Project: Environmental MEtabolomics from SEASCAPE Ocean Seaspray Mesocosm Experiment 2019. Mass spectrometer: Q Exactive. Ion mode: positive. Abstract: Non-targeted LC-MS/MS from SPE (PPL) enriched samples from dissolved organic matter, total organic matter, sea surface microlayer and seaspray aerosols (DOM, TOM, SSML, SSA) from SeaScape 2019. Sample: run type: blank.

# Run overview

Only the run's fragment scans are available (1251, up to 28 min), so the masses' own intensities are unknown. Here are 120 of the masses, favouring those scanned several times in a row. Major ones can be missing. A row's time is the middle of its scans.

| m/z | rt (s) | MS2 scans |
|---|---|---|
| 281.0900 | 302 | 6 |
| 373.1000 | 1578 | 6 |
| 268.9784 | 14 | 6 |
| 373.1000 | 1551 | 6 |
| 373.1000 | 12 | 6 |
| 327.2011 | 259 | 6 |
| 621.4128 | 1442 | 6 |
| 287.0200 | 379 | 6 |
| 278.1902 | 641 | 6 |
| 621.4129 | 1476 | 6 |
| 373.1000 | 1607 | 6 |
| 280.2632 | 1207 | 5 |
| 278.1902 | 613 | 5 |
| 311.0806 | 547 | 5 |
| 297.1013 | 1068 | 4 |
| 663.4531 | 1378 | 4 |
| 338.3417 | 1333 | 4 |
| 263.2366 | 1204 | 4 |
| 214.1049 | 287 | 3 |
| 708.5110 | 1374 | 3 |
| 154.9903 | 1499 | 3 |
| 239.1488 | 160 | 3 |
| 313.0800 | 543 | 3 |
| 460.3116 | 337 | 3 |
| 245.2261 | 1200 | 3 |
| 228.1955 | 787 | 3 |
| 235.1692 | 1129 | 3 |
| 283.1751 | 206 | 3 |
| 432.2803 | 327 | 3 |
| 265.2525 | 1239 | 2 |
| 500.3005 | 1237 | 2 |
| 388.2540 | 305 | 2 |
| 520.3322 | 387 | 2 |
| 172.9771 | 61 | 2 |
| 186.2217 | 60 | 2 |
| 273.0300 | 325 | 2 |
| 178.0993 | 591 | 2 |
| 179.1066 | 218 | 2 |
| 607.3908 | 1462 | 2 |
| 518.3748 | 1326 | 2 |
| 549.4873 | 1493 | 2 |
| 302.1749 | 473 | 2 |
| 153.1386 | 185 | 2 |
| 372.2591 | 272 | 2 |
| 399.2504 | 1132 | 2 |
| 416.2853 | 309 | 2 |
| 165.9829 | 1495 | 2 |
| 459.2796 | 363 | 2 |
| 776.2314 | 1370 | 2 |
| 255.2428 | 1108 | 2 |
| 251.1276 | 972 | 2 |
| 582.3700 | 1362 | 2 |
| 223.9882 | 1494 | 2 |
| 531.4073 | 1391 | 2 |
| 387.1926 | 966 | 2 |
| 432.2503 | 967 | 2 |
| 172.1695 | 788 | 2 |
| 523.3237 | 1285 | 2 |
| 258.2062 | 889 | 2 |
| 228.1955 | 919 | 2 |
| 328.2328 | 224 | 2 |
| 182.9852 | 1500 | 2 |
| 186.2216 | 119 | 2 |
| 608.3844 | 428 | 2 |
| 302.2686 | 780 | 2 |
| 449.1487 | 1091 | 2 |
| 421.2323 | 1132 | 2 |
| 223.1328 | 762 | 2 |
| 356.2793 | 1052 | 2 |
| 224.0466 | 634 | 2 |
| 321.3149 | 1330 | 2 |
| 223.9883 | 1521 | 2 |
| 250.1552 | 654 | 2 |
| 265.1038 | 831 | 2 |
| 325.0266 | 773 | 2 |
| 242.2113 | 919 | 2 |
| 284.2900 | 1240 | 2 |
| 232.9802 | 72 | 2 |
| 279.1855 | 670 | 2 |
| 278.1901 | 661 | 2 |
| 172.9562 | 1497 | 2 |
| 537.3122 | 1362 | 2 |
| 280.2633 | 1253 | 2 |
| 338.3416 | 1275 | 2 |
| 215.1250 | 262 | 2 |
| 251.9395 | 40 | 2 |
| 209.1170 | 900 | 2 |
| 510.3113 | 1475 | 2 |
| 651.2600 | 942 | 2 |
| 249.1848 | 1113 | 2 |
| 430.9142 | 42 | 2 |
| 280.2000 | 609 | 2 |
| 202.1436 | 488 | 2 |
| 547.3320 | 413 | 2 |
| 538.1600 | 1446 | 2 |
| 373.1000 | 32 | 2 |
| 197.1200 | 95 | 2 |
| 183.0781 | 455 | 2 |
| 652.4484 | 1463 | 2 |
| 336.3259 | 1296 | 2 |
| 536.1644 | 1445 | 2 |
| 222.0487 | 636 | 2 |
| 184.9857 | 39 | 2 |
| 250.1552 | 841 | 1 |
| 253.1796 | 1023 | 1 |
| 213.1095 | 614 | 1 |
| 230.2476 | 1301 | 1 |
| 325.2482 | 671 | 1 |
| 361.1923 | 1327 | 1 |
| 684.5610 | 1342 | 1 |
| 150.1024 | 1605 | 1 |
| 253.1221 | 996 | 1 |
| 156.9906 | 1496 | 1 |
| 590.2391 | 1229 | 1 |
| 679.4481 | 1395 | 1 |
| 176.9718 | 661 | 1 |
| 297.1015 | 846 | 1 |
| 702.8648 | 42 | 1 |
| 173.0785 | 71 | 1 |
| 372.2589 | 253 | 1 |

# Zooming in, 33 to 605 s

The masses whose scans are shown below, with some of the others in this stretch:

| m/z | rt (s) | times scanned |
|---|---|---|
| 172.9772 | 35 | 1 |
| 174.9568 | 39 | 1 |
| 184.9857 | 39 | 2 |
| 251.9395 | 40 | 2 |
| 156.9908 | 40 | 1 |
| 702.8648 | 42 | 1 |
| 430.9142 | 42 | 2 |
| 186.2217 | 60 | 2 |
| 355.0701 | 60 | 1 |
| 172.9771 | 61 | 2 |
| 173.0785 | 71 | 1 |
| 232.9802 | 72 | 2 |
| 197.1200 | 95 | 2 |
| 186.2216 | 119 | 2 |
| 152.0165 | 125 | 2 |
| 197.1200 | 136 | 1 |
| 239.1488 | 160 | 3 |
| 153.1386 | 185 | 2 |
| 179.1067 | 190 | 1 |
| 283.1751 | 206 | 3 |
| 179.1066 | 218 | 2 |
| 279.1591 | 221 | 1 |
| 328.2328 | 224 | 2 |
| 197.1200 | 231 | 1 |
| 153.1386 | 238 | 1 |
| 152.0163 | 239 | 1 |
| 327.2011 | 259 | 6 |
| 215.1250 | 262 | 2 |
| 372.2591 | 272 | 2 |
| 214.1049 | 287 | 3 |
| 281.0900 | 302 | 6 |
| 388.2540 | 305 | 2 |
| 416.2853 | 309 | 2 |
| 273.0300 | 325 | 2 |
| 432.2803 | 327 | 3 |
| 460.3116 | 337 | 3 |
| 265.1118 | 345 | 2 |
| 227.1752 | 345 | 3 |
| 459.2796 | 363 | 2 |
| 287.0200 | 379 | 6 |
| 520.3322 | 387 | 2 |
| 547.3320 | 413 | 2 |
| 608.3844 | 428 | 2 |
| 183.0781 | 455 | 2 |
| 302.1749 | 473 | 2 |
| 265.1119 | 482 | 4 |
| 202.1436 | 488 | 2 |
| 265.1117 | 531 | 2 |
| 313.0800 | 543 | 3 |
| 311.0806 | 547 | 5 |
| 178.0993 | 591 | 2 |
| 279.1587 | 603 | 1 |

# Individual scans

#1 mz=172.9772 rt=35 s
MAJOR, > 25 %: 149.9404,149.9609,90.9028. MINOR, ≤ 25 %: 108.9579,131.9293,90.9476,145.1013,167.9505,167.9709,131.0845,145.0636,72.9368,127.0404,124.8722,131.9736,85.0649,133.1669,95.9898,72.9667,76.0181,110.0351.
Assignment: Reads as inorganic or metal-containing ion. (p = 0.65)

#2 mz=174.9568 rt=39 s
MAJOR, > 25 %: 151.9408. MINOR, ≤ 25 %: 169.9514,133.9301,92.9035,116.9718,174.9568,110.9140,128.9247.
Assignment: Reads as inorganic or metal-containing ion. (p = 0.80)

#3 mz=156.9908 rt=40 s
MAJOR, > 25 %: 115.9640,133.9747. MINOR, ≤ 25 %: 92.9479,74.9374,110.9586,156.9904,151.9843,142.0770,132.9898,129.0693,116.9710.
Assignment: Reads as inorganic or metal-containing ion. (p = 0.80)

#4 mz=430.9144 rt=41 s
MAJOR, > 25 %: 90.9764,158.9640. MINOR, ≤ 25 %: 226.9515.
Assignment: Reads as salt cluster ion. (p = 0.84)

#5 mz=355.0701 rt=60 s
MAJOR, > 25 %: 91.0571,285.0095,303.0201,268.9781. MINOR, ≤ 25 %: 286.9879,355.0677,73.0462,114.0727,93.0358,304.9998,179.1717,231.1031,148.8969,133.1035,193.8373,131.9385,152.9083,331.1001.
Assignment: Reads as siloxane background ion. (p = 0.95)

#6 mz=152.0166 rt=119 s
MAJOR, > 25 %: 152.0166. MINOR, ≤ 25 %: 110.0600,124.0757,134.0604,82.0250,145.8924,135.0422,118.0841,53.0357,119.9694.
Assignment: Ion formula probably C7H6NOS+.

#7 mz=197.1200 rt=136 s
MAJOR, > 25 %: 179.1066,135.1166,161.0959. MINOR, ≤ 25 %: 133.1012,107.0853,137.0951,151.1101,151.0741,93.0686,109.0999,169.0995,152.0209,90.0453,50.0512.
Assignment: Fragment formulas: 179.1066 C11H15O2+, 161.0959 C11H13O+, 137.0951 C9H13O+, 135.1166 C10H15+, 133.1012 C10H13+, 107.0853 C8H11+. C11H17O3+; most likely C11H16O3 as [M+H]+. No structure assigned. (p = 0.84).
Chance of each structure for C11H16O3 [M+H]+:
29% Loliolide, CC1(C)CC(O)CC2(C)OC(=O)C=C12
71% something else

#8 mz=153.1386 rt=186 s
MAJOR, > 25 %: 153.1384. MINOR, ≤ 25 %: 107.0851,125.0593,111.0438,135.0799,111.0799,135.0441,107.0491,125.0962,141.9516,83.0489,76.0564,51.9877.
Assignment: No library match. No formula scored well. Low-mass fragments fit 107.0851 C8H11+.

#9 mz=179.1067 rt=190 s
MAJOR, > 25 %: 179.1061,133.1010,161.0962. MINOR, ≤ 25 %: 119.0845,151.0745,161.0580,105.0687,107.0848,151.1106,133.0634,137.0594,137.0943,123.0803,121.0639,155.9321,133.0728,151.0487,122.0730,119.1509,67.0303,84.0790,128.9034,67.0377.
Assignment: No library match. No formula scored well. Losses from the precursor: H2O to 161.0962, C2H4 to 151.0745, CH2O2 to 133.1010, C2H4O2 to 119.0845. Low-mass fragments fit 133.1010 C10H13+, 123.0803 C8H11O+, 107.0848 C8H11+.

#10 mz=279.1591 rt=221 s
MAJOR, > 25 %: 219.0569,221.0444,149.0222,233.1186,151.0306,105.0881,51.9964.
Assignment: Ion formula probably C16H23O4+.

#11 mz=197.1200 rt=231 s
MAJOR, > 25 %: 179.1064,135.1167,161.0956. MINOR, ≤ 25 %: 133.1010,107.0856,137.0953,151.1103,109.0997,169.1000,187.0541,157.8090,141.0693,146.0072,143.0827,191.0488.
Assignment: C11H17O3+; most likely C11H16O3 as [M+H]+. No structure assigned. (p = 0.83).
Chance of each structure for C11H16O3 [M+H]+:
28% Loliolide, CC1(C)CC(O)CC2(C)OC(=O)C=C12
72% something else

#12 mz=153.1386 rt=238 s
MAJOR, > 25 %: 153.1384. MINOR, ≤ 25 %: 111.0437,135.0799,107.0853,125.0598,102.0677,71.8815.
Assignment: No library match. No formula scored well. Low-mass fragments fit 107.0853 C8H11+.

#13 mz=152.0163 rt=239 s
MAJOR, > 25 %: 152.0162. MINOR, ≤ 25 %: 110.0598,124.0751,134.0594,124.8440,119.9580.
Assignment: Ion formula probably C7H6NOS+.

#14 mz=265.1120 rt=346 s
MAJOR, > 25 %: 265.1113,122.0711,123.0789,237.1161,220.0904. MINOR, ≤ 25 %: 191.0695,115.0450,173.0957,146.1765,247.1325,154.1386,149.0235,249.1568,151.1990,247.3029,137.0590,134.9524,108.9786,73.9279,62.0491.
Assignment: Assigned ions: 237.1161 C11H17N4S+, 220.0904 C11H14N3S+, 122.0711 C6H8N3+. Ion formula probably C12H17N4OS+. (p = 0.80)

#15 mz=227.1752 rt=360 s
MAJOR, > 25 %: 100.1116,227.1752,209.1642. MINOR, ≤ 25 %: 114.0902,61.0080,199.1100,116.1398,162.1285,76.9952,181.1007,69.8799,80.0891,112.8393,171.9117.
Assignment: Tentatively 1,8-diazacyclotetradecane-2,7-dione, O=C1CCCCC(=O)NCCCCCCN1 (C12H22N2O2, [M+H]+). A better scan would help confirm this. (p = 0.59).
Chance of each structure for C12H22N2O2 [M+H]+:
59% 1,8-diazacyclotetradecane-2,7-dione, O=C1CCCCC(=O)NCCCCCCN1
41% something else

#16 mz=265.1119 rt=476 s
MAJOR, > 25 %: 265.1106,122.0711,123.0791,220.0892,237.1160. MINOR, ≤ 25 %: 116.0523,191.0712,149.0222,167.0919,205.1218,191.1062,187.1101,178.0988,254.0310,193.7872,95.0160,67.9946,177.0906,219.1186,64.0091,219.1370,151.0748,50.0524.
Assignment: Ion formula probably C12H17N4OS+. (p = 0.80)

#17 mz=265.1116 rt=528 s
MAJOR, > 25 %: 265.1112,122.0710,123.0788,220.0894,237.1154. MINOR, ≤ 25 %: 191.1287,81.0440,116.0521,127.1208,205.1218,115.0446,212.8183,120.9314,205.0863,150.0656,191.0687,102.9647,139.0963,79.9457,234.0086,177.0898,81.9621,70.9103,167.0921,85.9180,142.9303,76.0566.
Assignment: Assigned ions: 237.1154 C11H17N4S+, 220.0894 C11H14N3S+, 191.1287 C10H15N4+, 122.0710 C6H8N3+, 116.0521 C5H10NS+, 81.0440 C4H5N2+. Ion formula probably C12H17N4OS+. (p = 0.80)

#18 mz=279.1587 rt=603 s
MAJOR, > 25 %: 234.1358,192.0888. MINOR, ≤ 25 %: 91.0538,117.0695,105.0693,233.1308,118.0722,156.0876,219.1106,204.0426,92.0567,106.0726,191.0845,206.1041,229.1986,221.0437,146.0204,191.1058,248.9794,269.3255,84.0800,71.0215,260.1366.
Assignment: Ion formula probably C16H23O4+. This spectrum alone may not be enough to confirm it.

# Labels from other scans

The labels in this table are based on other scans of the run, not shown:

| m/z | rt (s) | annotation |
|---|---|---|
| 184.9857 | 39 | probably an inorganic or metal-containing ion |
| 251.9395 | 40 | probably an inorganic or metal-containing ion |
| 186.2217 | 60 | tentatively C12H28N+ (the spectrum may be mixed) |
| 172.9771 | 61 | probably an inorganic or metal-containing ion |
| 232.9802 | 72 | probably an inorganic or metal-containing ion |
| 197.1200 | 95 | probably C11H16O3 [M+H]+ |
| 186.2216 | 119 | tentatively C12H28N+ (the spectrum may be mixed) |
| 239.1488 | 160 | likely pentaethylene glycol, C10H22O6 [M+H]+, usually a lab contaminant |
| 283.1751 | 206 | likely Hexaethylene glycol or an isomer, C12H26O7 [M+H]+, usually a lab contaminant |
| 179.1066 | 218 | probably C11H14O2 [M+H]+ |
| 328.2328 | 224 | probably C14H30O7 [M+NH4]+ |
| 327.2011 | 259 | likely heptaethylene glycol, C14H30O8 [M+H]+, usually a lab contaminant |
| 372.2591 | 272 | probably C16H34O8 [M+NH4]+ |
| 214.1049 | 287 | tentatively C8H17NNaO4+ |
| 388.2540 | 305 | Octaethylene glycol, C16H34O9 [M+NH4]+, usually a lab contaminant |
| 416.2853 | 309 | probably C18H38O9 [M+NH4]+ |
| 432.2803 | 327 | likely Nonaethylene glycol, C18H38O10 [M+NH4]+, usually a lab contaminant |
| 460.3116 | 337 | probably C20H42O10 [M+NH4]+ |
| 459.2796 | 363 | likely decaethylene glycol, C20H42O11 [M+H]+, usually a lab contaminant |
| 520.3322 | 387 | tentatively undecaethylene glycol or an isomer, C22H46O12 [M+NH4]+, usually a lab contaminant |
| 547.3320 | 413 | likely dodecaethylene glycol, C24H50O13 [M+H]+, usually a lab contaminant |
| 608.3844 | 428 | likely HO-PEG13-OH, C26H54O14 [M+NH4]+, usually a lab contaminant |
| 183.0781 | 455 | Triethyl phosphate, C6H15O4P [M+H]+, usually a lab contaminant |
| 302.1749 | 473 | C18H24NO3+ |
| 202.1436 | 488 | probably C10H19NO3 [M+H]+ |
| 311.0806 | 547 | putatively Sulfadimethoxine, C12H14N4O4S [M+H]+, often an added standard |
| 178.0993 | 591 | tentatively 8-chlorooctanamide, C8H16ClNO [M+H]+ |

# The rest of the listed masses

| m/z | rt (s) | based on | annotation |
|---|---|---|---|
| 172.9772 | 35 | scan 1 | probably an inorganic or metal-containing ion |
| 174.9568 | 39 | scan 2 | probably an inorganic or metal-containing ion |
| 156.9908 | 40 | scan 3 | probably an inorganic or metal-containing ion |
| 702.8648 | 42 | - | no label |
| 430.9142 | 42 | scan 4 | probably a salt cluster ion |
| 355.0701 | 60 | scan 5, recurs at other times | probably a siloxane background ion (perhaps background, or a peak's tail) |
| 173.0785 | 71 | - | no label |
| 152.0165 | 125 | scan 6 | tentatively C7H6NOS+ |
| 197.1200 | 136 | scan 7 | probably C11H16O3 [M+H]+ |
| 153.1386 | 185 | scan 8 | no label |
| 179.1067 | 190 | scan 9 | no label |
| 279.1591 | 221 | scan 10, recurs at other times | tentatively C16H23O4+ (perhaps background, or a peak's tail) |
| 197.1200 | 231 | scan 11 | probably C11H16O3 [M+H]+ |
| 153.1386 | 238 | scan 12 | no label |
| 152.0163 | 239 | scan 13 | tentatively C7H6NOS+ |
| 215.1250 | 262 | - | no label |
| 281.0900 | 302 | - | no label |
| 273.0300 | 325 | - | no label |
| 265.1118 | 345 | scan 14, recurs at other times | tentatively C12H17N4OS+ (perhaps background, or a peak's tail) |
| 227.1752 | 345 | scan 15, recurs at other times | tentatively 1,8-diazacyclotetradecane-2,7-dione, C12H22N2O2 [M+H]+, usually a lab contaminant (perhaps background, or a peak's tail) |
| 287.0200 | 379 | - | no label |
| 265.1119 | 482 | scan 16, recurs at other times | tentatively C12H17N4OS+ (perhaps background, or a peak's tail) |
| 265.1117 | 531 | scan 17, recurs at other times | tentatively C12H17N4OS+ (perhaps background, or a peak's tail) |
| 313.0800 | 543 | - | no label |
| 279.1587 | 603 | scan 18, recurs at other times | tentatively C16H23O4+ (perhaps background, or a peak's tail) |